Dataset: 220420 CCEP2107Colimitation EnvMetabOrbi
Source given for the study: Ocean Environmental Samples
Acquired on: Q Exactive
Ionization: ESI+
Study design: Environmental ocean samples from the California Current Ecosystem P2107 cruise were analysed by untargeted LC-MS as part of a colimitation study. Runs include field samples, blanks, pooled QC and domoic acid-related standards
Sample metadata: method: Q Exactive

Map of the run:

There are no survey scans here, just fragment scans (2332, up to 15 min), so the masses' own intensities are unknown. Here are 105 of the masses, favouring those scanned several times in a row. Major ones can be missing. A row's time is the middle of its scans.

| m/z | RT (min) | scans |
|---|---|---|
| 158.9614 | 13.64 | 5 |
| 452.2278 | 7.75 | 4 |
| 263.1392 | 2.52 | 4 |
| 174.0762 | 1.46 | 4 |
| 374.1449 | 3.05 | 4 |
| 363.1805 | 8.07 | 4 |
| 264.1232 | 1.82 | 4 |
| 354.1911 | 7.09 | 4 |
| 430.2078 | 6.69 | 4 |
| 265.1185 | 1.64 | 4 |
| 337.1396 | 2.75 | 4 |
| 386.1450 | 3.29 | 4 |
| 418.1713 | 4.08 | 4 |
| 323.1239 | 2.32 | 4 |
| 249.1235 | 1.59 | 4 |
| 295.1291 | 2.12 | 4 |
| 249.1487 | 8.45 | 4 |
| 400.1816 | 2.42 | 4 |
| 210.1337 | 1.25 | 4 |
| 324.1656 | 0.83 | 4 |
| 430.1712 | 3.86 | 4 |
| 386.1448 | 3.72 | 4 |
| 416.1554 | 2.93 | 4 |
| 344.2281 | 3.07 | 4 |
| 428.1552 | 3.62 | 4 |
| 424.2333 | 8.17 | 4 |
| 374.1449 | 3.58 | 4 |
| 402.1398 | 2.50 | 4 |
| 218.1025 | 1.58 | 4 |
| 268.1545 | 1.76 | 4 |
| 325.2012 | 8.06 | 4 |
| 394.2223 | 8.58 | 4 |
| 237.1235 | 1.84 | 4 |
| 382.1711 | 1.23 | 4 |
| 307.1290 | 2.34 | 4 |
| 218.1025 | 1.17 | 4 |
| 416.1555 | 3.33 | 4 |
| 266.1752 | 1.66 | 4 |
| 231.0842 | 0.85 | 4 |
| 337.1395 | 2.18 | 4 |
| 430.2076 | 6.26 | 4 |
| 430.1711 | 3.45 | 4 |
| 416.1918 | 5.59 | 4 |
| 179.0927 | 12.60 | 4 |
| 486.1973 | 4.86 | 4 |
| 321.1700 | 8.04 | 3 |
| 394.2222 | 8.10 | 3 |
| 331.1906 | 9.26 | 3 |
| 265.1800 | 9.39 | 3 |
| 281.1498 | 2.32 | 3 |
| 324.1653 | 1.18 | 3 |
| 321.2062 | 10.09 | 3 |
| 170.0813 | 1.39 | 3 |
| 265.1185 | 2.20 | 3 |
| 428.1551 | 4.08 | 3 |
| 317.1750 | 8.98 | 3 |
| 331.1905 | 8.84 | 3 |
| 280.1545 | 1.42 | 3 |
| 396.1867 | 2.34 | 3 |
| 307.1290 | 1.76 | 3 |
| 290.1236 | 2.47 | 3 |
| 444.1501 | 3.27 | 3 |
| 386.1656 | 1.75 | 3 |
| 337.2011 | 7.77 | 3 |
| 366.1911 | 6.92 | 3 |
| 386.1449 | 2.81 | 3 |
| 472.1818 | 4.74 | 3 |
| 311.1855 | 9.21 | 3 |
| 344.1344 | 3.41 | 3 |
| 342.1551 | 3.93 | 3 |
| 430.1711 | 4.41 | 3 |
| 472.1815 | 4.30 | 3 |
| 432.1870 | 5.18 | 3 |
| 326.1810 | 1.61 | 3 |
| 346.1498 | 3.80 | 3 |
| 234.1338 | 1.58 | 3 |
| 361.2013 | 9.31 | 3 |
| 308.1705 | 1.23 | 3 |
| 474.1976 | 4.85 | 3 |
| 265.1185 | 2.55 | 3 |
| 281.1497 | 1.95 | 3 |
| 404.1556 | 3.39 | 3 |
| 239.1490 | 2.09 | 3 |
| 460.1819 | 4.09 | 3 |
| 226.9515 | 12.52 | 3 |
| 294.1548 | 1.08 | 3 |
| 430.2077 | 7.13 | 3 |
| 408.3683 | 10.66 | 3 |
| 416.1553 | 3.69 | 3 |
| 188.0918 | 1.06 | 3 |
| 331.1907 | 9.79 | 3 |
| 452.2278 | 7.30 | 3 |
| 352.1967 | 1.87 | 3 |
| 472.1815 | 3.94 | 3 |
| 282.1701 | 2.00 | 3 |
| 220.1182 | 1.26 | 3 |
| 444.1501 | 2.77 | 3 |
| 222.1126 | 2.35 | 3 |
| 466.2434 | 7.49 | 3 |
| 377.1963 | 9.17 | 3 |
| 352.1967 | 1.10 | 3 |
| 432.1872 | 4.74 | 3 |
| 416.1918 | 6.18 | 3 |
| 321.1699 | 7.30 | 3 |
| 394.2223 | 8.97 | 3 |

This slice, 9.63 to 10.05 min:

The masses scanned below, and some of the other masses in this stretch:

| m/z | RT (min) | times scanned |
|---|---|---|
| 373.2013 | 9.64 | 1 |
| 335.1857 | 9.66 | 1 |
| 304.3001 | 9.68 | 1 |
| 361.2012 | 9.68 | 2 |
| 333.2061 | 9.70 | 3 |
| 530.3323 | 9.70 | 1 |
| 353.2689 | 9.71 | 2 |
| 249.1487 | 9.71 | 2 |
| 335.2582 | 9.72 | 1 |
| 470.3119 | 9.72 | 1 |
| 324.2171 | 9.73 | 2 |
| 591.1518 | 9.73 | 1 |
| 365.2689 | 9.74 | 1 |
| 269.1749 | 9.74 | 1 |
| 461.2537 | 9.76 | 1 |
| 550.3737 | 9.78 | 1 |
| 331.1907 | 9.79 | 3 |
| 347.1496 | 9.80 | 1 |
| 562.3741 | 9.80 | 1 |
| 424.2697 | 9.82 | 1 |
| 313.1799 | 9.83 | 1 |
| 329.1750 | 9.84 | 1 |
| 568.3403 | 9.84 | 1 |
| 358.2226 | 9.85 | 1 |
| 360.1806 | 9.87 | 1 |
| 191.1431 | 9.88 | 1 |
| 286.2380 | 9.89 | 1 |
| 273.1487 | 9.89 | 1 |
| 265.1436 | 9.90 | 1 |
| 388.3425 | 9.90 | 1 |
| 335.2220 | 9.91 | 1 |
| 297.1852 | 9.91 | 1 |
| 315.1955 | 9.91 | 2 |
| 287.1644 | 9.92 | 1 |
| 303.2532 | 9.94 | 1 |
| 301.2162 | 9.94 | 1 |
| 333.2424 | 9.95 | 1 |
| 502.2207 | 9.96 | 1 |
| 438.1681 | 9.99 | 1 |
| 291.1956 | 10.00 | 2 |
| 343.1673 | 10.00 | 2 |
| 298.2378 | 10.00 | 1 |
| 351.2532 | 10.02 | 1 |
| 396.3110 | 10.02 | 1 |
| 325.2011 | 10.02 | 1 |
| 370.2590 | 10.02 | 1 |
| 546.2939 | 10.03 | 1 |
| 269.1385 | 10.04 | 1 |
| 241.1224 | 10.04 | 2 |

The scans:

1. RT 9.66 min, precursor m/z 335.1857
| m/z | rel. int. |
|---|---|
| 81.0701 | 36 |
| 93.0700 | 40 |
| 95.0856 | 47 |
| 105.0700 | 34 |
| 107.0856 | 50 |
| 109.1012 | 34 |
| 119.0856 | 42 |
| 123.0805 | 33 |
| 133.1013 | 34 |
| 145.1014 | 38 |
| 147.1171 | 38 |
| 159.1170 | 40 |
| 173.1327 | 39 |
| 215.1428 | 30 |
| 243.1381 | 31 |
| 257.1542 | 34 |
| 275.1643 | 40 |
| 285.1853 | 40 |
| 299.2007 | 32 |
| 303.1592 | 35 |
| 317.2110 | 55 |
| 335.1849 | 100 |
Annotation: Ion formula C19H27O5+; adduct and structure open.
Assigned peaks: 81.0701 C6H9+; 93.0700 C7H9+; 95.0856 C7H11+; 105.0700 C8H9+; 107.0856 C8H11+; 109.1012 C8H13+; 119.0856 C9H11+; 123.0805 C8H11O+; 133.1013 C10H13+; 145.1014 C11H13+; 147.1171 C11H15+; 159.1170 C12H15+; 173.1327 C13H17+; 215.1428 C15H19O+; 243.1381 C16H19O2+ (loss of C3H8O3); 257.1542 C17H21O2+ (loss of C2H6O3); 275.1643 C17H23O3+ (loss of C2H4O2); 303.1592 C18H23O4+ (loss of CH4O); 335.1849 precursor

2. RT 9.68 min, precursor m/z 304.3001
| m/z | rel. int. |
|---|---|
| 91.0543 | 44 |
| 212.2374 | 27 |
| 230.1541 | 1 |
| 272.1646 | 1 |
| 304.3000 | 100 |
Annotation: Ion formula C21H38N+; adduct and structure open.
Assigned peaks: 91.0543 C7H7+; 212.2374 C14H30N+ (loss of C7H8); 304.3000 precursor

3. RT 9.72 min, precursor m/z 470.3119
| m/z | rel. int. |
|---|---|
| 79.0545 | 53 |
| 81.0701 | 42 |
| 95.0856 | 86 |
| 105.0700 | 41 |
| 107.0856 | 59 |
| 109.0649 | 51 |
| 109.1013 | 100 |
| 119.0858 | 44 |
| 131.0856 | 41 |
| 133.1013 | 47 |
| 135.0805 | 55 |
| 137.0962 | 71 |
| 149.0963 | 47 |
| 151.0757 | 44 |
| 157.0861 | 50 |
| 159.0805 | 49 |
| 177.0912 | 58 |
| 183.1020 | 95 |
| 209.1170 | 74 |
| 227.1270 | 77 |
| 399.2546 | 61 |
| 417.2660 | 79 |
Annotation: Likely formula C25H40O7 ([M+NH4]+, ion C25H44NO7+).
Assigned peaks: 79.0545 C6H7+; 81.0701 C6H9+; 95.0856 C7H11+; 105.0700 C8H9+; 107.0856 C8H11+; 109.0649 C7H9O+; 109.1013 C8H13+; 119.0858 C9H11+; 131.0856 C10H11+; 133.1013 C10H13+; 135.0805 C9H11O+; 137.0962 C9H13O+; 149.0963 C10H13O+; 151.0757 C9H11O2+; 157.0861 C8H13O3+; 159.0805 C11H11O+; 177.0912 C11H13O2+; 183.1020 C10H15O3+; 209.1170 C12H17O3+; 399.2546 C25H35O4+

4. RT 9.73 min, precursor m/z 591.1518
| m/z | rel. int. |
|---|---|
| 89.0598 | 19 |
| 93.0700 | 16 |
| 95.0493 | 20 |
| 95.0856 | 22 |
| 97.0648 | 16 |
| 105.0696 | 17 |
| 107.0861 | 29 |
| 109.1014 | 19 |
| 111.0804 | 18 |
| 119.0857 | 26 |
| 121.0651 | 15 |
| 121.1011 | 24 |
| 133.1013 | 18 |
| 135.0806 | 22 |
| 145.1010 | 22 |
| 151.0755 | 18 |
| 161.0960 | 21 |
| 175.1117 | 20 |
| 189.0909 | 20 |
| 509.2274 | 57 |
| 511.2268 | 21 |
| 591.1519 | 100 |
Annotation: Fragments with one fitting formula: 151.0755 C9H11O2+, 145.1010 C11H13+, 135.0806 C9H11O+, 133.1013 C10H13+, 121.1011 C9H13+, 121.0651 C8H9O+, 119.0857 C9H11+, 111.0804 C7H11O+, 109.1014 C8H13+, 107.0861 C8H11+, 105.0696 C8H9+, 97.0648 C6H9O+, 95.0856 C7H11+, 95.0493 C6H7O+, 93.0700 C7H9+, 89.0598 C4H9O2+.

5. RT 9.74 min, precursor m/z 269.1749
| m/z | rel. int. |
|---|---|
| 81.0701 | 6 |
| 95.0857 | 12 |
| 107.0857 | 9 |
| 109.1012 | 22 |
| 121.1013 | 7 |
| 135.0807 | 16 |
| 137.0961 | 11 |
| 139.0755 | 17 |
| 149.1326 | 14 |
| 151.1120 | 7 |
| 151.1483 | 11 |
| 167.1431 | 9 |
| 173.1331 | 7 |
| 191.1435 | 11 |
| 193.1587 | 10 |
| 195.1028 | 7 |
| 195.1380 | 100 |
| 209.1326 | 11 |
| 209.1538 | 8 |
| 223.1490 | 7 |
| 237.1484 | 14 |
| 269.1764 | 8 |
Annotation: Likely formula C15H24O4 ([M+H]+, ion C15H25O4+).
Assigned peaks: 81.0701 C6H9+; 95.0857 C7H11+; 107.0857 C8H11+; 109.1012 C8H13+; 121.1013 C9H13+; 135.0807 C9H11O+; 137.0961 C9H13O+; 139.0755 C8H11O2+; 149.1326 C11H17+; 151.1120 C10H15O+; 151.1483 C11H19+; 167.1431 C11H19O+; 173.1331 C13H17+; 191.1435 C13H19O+ (loss of C2H6O3); 193.1587 C13H21O+ (loss of C2H4O3); 195.1380 C12H19O2+ (loss of C3H6O2); 209.1538 C13H21O2+ (loss of C2H4O2); 237.1484 C14H21O3+ (loss of CH4O); 269.1764 precursor

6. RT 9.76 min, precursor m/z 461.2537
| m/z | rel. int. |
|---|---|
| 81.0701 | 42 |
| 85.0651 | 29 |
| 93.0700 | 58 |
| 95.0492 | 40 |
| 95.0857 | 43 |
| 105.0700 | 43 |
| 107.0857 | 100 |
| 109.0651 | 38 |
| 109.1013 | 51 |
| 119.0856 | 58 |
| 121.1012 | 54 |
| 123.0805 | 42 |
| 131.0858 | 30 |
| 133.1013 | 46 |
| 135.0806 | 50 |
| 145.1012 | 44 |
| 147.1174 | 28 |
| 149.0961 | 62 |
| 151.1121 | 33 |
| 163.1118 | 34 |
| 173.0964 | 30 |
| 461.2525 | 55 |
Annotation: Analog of Atranone B (COC1=C(C(C)C)C2CC=C(C)C3OC(C)(O)C4C(=O)OC(=C(C)CCC2(C)OC1=O)C34); mass difference +14.0157, +CH2. That gives C26H36O7 ([M+H]+). The link is tentative.
Assigned peaks: 81.0701 C6H9+; 93.0700 C7H9+; 95.0492 C6H7O+; 95.0857 C7H11+; 105.0700 C8H9+; 107.0857 C8H11+; 109.0651 C7H9O+; 109.1013 C8H13+; 119.0856 C9H11+; 121.1012 C9H13+; 123.0805 C8H11O+; 131.0858 C10H11+; 133.1013 C10H13+; 135.0806 C9H11O+; 145.1012 C11H13+; 147.1174 C11H15+; 149.0961 C10H13O+; 151.1121 C10H15O+; 163.1118 C11H15O+; 173.0964 C12H13O+; 461.2525 precursor

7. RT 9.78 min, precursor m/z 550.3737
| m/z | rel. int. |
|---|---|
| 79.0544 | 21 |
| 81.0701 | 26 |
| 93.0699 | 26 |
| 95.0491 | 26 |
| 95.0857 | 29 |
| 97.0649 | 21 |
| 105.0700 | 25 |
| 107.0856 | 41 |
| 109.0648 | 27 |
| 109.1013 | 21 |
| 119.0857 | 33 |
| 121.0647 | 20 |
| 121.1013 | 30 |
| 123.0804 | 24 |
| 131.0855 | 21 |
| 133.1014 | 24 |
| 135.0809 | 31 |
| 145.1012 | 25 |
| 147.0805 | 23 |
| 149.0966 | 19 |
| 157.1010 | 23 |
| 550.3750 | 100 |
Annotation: Best ion formula, uncertain: C31H52NO7+.
Assigned peaks: 79.0544 C6H7+; 81.0701 C6H9+; 93.0699 C7H9+; 95.0491 C6H7O+; 95.0857 C7H11+; 97.0649 C6H9O+; 105.0700 C8H9+; 107.0856 C8H11+; 109.0648 C7H9O+; 109.1013 C8H13+; 119.0857 C9H11+; 121.0647 C8H9O+; 121.1013 C9H13+; 123.0804 C8H11O+; 131.0855 C10H11+; 133.1014 C10H13+; 135.0809 C9H11O+; 145.1012 C11H13+; 147.0805 C10H11O+; 149.0966 C10H13O+; 157.1010 C12H13+; 550.3750 precursor
Possible structures for C31H51NO7 [M+H]+ (probability): C=CC=CC(C)C(OC(N)=O)C(C)C(O)CCC=CC(C)C(O)C(C)C=CCCC1OC(=O)C(C)C(O)C1C (11%); none of these (89%)

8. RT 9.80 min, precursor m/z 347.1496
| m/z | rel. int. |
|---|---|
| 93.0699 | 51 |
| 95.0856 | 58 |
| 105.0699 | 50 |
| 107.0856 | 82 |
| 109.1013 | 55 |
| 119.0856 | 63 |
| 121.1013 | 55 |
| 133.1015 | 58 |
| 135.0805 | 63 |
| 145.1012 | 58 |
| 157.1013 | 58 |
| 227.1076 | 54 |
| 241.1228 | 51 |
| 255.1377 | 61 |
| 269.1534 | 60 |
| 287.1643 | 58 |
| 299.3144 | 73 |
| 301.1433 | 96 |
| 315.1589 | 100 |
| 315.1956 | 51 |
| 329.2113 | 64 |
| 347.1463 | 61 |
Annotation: Likely formula C19H22O6 ([M+H]+, ion C19H23O6+).
Assigned peaks: 93.0699 C7H9+; 95.0856 C7H11+; 105.0699 C8H9+; 107.0856 C8H11+; 109.1013 C8H13+; 119.0856 C9H11+; 121.1013 C9H13+; 133.1015 C10H13+; 135.0805 C9H11O+; 145.1012 C11H13+; 157.1013 C12H13+; 227.1076 C15H15O2+; 241.1228 C16H17O2+; 255.1377 C17H19O2+ (loss of C2H4O4); 269.1534 C18H21O2+ (loss of CH2O4); 301.1433 C18H21O4+ (loss of CH2O2); 347.1463 precursor

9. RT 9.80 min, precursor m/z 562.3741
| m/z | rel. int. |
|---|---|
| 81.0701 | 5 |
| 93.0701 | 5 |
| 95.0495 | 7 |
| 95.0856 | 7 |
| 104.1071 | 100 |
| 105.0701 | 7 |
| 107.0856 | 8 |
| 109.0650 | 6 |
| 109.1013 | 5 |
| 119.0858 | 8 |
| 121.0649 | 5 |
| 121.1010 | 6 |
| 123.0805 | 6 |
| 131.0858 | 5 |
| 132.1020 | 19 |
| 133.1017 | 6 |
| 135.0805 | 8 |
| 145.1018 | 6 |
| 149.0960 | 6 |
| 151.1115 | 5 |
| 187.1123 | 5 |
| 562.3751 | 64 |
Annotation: [M+H]+ of C32H51NO7; a weak lead is LDGCC 22:6, CCC=CCC=CCC=CCC=CCC=CCC=CCCC(=O)OCC(O)COC(OCC[N+](C)(C)C)C(=O)[O-] or something close to it.
Assigned peaks: 81.0701 C6H9+; 93.0701 C7H9+; 95.0495 C6H7O+; 95.0856 C7H11+; 104.1071 C5H14NO+; 105.0701 C8H9+; 107.0856 C8H11+; 109.0650 C7H9O+; 109.1013 C8H13+; 119.0858 C9H11+; 121.0649 C8H9O+; 121.1010 C9H13+; 123.0805 C8H11O+; 131.0858 C10H11+; 132.1020 C6H14NO2+; 133.1017 C10H13+; 135.0805 C9H11O+; 145.1018 C11H13+; 149.0960 C10H13O+; 151.1115 C10H15O+; 187.1123 C13H15O+; 562.3751 precursor

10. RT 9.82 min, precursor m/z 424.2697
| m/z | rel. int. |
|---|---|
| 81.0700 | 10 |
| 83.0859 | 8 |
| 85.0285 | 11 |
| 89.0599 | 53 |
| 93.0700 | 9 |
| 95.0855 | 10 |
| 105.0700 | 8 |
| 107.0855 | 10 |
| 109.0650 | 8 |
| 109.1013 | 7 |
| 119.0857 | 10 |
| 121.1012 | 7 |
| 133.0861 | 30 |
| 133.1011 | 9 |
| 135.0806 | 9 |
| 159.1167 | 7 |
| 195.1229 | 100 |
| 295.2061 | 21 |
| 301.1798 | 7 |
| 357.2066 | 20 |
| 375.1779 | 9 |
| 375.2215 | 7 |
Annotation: Likely formula C23H34O6 ([M+NH4]+, ion C23H38NO6+).
Assigned peaks: 81.0700 C6H9+; 83.0859 C6H11+; 85.0285 C4H5O2+; 93.0700 C7H9+; 95.0855 C7H11+; 105.0700 C8H9+; 107.0855 C8H11+; 109.0650 C7H9O+; 109.1013 C8H13+; 119.0857 C9H11+; 121.1012 C9H13+; 133.1011 C10H13+; 135.0806 C9H11O+; 159.1167 C12H15+; 195.1229 C8H19O5+; 295.2061 C21H27O+; 357.2066 C22H29O4+
Possible structures for C23H34O6 [M+NH4]+ (probability): COC1=CC(C)C2CC3OC(=O)CC4C(C)C(OC)C(OC)C(C2(C)C1=O)C34C (8%); COC1=CC(C)C2CC3OC(OC)CC4C(C)C5OCOC5C(C2(C)C1=O)C34C (in silico) (8%); C=C1C(=O)CC2OC(=O)C(=C(O)C2CC)CCC2(C)CC(C)C(O2)C(C)C1OC (8%); sarcotin N, COC(=O)C(O)CC(C)=CCCC(C)C=CC=C(C)CCCC1=CC(=O)OC1O (5%); none of these (71%)

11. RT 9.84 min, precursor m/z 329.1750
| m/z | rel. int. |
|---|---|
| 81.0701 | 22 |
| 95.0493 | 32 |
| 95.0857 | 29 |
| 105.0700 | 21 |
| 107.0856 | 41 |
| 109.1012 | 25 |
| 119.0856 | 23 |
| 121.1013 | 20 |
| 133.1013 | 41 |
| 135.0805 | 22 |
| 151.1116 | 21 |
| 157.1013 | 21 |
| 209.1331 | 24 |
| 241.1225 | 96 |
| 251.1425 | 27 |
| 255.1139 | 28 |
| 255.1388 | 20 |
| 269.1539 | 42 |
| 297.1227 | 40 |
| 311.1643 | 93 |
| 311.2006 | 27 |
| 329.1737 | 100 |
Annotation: Ion formula C20H25O4+; adduct and structure open.
Assigned peaks: 81.0701 C6H9+; 95.0493 C6H7O+; 95.0857 C7H11+; 105.0700 C8H9+; 107.0856 C8H11+; 109.1012 C8H13+; 119.0856 C9H11+; 121.1013 C9H13+; 133.1013 C10H13+; 135.0805 C9H11O+; 151.1116 C10H15O+; 157.1013 C12H13+; 209.1331 C16H17+; 241.1225 C16H17O2+ (loss of C4H8O2); 251.1425 C18H19O+ (loss of C2H6O3); 255.1388 C17H19O2+ (loss of C3H6O2); 269.1539 C18H21O2+ (loss of C2H4O2); 311.1643 C20H23O3+ (loss of H2O); 329.1737 precursor

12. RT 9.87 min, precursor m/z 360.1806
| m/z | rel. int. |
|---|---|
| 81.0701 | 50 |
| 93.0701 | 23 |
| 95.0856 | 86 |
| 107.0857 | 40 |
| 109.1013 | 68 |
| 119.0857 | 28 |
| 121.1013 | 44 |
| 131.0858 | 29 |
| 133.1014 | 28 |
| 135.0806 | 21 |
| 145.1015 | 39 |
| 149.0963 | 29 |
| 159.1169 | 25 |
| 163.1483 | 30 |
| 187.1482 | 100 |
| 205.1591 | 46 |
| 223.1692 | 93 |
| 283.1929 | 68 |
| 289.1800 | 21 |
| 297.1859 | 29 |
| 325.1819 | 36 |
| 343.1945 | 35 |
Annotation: Ion formula C20H26NO5+; adduct and structure open.
Assigned peaks: 81.0701 C6H9+; 93.0701 C7H9+; 95.0856 C7H11+; 107.0857 C8H11+; 109.1013 C8H13+; 119.0857 C9H11+; 121.1013 C9H13+; 131.0858 C10H11+; 133.1014 C10H13+; 135.0806 C9H11O+; 145.1015 C11H13+; 149.0963 C10H13O+; 159.1169 C12H15+; 163.1483 C12H19+; 187.1482 C14H19+; 205.1591 C14H21O+; 223.1692 C14H23O2+; 289.1800 C18H25O3+ (loss of C2HNO2)

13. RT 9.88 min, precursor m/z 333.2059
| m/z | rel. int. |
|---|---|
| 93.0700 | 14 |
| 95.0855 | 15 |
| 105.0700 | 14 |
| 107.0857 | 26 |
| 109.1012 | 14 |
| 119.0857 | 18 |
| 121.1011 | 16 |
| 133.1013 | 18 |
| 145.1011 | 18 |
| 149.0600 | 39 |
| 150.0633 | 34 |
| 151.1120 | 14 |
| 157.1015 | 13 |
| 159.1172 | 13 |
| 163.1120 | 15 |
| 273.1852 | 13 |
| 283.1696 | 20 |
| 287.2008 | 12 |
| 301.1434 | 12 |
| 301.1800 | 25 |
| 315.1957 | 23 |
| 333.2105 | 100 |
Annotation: Losses from the precursor: H2O to 315.1957, CH4O to 301.1800, CH2O2 to 287.2008, C2H4O2 to 273.1852. Fragments with one fitting formula: 163.1120 C11H15O+, 159.1172 C12H15+, 157.1015 C12H13+, 151.1120 C10H15O+, 145.1011 C11H13+, 133.1013 C10H13+, 121.1011 C9H13+, 119.0857 C9H11+, 109.1012 C8H13+, 107.0857 C8H11+, 105.0700 C8H9+, 95.0855 C7H11+, 93.0700 C7H9+.

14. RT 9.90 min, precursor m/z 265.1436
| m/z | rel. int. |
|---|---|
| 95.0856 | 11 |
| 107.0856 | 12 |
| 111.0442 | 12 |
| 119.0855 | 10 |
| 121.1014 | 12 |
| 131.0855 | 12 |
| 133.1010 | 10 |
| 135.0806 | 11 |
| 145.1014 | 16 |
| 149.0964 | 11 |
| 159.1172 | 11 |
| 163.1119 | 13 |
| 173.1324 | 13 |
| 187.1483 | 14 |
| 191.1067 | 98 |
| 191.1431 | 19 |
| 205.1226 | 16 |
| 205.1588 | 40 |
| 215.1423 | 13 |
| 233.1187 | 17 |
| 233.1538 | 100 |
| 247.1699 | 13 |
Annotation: Likely formula C15H20O4 ([M+H]+, ion C15H21O4+).
Assigned peaks: 95.0856 C7H11+; 107.0856 C8H11+; 111.0442 C6H7O2+; 119.0855 C9H11+; 121.1014 C9H13+; 131.0855 C10H11+; 133.1010 C10H13+; 135.0806 C9H11O+; 145.1014 C11H13+; 149.0964 C10H13O+; 159.1172 C12H15+; 163.1119 C11H15O+; 173.1324 C13H17+ (loss of C2H4O4); 187.1483 C14H19+ (loss of CH2O4); 191.1067 C12H15O2+ (loss of C3H6O2); 191.1431 C13H19O+ (loss of C2H2O3); 205.1226 C13H17O2+ (loss of C2H4O2)

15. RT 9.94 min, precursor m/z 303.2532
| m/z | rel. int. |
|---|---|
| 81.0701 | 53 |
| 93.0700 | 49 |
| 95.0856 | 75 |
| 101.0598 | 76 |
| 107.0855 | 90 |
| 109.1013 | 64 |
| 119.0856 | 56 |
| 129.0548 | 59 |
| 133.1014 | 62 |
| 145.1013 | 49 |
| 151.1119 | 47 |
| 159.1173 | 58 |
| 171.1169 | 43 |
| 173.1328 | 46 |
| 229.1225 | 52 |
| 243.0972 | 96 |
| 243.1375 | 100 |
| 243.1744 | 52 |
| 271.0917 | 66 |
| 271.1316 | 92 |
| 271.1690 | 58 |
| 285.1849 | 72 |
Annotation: Ion formula C17H35O4+; adduct and structure open. A better scan would help confirm this.

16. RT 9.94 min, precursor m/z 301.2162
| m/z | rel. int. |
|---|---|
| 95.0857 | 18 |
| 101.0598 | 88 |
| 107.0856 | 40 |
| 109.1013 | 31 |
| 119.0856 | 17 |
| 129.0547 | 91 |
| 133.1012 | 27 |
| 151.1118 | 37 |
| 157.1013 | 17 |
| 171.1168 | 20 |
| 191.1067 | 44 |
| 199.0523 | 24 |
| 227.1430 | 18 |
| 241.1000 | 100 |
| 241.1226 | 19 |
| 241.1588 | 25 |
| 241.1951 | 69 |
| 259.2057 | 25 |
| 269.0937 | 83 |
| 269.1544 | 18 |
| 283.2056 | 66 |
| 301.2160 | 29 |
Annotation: Ion formula C20H29O2+; adduct and structure open.
Assigned peaks: 95.0857 C7H11+; 101.0598 C5H9O2+; 107.0856 C8H11+; 109.1013 C8H13+; 119.0856 C9H11+; 133.1012 C10H13+; 151.1118 C10H15O+; 157.1013 C12H13+; 171.1168 C13H15+; 191.1067 C12H15O2+; 227.1430 C16H19O+ (loss of C4H10O); 241.1588 C17H21O+ (loss of C3H8O); 241.1951 C18H25+ (loss of C2H4O2); 259.2057 C18H27O+ (loss of C2H2O); 283.2056 C20H27O+ (loss of H2O); 301.2160 precursor

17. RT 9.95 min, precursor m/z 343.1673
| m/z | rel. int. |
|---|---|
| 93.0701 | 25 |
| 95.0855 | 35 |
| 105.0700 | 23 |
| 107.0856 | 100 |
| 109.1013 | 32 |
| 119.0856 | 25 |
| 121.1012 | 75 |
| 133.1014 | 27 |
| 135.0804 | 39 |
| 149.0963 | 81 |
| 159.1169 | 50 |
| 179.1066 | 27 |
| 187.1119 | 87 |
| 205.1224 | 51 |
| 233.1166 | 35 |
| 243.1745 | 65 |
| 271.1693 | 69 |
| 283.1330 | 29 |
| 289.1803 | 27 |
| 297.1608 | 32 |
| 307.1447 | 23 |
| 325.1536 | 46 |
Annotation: Best ion formula, uncertain: C18H28ClO4+. Another ion of the same compound would help confirm this.
Assigned peaks: 93.0701 C7H9+; 95.0855 C7H11+; 105.0700 C8H9+; 107.0856 C8H11+; 109.1013 C8H13+; 119.0856 C9H11+; 121.1012 C9H13+; 133.1014 C10H13+; 135.0804 C9H11O+; 149.0963 C10H13O+; 159.1169 C12H15+; 179.1066 C11H15O2+; 187.1119 C13H15O+; 205.1224 C13H17O2+; 243.1745 C17H23O+; 271.1693 C18H23O2+; 289.1803 C18H25O3+

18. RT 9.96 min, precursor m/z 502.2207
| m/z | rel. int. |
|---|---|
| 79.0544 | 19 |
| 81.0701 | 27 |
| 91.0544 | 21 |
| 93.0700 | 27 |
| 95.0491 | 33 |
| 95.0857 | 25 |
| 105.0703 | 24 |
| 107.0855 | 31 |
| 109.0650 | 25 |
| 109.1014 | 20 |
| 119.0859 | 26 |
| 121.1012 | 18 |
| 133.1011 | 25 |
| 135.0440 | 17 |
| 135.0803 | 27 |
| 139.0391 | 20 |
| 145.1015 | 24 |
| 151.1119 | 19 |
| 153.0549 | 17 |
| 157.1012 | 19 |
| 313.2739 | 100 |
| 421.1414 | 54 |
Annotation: Likely formula C24H33ClO8 ([M+NH4]+, ion C24H37ClNO8+).
Assigned peaks: 79.0544 C6H7+; 81.0701 C6H9+; 91.0544 C7H7+; 93.0700 C7H9+; 95.0491 C6H7O+; 95.0857 C7H11+; 105.0703 C8H9+; 107.0855 C8H11+; 109.0650 C7H9O+; 109.1014 C8H13+; 119.0859 C9H11+; 121.1012 C9H13+; 133.1011 C10H13+; 135.0440 C8H7O2+; 135.0803 C9H11O+; 139.0391 C7H7O3+; 145.1015 C11H13+; 151.1119 C10H15O+; 153.0549 C8H9O3+; 157.1012 C12H13+; 421.1414 C22H26ClO6+

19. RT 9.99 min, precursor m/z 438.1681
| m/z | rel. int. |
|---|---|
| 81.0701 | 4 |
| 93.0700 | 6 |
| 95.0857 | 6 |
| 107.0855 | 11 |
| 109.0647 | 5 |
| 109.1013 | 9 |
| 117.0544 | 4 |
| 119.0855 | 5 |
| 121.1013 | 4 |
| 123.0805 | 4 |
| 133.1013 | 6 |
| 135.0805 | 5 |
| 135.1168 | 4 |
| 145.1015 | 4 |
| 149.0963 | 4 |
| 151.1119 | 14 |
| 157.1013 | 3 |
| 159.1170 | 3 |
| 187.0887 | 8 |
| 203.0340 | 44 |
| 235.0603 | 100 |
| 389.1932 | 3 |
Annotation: Fragments with one fitting formula: 151.1119 C10H15O+, 133.1013 C10H13+, 119.0855 C9H11+, 109.1013 C8H13+, 107.0855 C8H11+, 95.0857 C7H11+, 93.0700 C7H9+. Candidate ion formulas, none certain: C21H29NO7P+, score 0.33.

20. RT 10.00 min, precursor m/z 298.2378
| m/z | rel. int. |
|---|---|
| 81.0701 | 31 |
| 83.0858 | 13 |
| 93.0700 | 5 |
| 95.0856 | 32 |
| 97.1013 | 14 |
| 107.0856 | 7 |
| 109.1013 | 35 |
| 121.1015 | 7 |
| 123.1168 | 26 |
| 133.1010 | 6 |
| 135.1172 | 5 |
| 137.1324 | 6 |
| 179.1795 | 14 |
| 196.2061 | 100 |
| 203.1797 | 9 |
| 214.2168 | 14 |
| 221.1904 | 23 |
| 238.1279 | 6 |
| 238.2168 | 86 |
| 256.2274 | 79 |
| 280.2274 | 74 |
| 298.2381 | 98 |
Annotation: Ion formula C17H32NO3+; adduct and structure open.
Assigned peaks: 81.0701 C6H9+; 83.0858 C6H11+; 93.0700 C7H9+; 95.0856 C7H11+; 97.1013 C7H13+; 107.0856 C8H11+; 109.1013 C8H13+; 121.1015 C9H13+; 123.1168 C9H15+; 133.1010 C10H13+; 135.1172 C10H15+; 137.1324 C10H17+; 179.1795 C13H23+; 196.2061 C13H26N+; 203.1797 C15H23+; 214.2168 C13H28NO+ (loss of C4H4O2); 221.1904 C15H25O+ (loss of C2H7NO2); 238.2168 C15H28NO+ (loss of C2H4O2); 256.2274 C15H30NO2+ (loss of C2H2O); 280.2274 C17H30NO2+ (loss of H2O); 298.2381 precursor

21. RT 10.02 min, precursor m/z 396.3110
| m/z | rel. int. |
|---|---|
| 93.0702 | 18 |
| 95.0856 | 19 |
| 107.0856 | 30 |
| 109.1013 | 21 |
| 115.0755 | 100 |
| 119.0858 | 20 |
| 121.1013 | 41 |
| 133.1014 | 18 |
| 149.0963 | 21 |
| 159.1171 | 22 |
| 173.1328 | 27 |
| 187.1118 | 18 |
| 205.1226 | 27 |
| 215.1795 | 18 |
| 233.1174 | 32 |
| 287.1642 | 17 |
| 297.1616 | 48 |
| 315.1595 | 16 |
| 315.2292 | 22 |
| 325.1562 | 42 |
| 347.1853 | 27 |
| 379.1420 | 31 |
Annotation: Likely formula C23H38O4 ([M+NH4]+, ion C23H42NO4+).
Assigned peaks: 93.0702 C7H9+; 95.0856 C7H11+; 107.0856 C8H11+; 109.1013 C8H13+; 115.0755 C6H11O2+; 119.0858 C9H11+; 121.1013 C9H13+; 133.1014 C10H13+; 149.0963 C10H13O+; 159.1171 C12H15+; 173.1328 C13H17+; 187.1118 C13H15O+; 205.1226 C13H17O2+; 215.1795 C16H23+

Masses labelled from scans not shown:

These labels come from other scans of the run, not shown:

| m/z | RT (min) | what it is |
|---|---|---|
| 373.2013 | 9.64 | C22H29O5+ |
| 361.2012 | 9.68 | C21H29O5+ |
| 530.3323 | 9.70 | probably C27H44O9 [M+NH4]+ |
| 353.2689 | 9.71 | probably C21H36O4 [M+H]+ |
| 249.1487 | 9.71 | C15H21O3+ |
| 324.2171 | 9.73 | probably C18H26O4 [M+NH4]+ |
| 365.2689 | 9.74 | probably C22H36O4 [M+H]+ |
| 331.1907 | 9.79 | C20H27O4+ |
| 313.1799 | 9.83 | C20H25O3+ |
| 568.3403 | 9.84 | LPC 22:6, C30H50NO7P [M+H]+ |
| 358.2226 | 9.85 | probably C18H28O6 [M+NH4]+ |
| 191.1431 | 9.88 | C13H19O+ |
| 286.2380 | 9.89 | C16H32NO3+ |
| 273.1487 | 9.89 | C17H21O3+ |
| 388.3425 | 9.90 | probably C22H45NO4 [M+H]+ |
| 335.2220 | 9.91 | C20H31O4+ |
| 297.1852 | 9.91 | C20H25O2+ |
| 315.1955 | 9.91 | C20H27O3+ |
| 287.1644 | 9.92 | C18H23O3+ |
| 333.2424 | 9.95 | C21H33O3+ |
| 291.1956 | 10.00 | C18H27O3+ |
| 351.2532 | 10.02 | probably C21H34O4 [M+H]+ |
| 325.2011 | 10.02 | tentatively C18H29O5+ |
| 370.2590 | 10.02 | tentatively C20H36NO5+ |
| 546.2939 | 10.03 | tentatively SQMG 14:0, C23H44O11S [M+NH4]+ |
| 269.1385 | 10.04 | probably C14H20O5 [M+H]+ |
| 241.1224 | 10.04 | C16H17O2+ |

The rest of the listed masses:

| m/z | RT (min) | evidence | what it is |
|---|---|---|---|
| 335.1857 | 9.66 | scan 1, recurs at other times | C19H27O5+ (perhaps background, or a peak's tail) |
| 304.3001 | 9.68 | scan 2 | C21H38N+ |
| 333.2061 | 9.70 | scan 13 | unknown |
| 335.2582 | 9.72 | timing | probably [M+H-H2O]+ of the molecule that gives 353.2689 (C21H36O4) |
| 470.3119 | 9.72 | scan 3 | probably C25H40O7 [M+NH4]+ |
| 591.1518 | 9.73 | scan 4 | unknown |
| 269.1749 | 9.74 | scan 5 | probably C15H24O4 [M+H]+ |
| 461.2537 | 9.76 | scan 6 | probably C26H36O7 [M+H]+ |
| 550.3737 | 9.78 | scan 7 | tentatively C31H52NO7+ |
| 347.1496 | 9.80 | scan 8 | probably C19H22O6 [M+H]+ |
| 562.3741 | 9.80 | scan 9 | tentatively LDGCC 22:6 or an isomer, C32H51NO7 [M+H]+ |
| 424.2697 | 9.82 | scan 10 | probably C23H34O6 [M+NH4]+ |
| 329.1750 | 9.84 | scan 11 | C20H25O4+ |
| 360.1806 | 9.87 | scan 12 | C20H26NO5+ |
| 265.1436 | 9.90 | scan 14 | probably C15H20O4 [M+H]+ |
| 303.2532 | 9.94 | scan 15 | probably C17H35O4+ |
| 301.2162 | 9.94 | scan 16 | C20H29O2+ |
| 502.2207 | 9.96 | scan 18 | probably C24H33ClO8 [M+NH4]+ |
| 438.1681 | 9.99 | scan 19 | unknown |
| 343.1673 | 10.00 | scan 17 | tentatively C18H28ClO4+ |
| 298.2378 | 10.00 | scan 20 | C17H32NO3+ |
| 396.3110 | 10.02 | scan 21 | probably C23H38O4 [M+NH4]+ |

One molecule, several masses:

- At 9.71 min, 2 masses probably come from one molecule, C21H36O4: 353.2689 [M+H]+ and 335.2582 [M+H-H2O]+.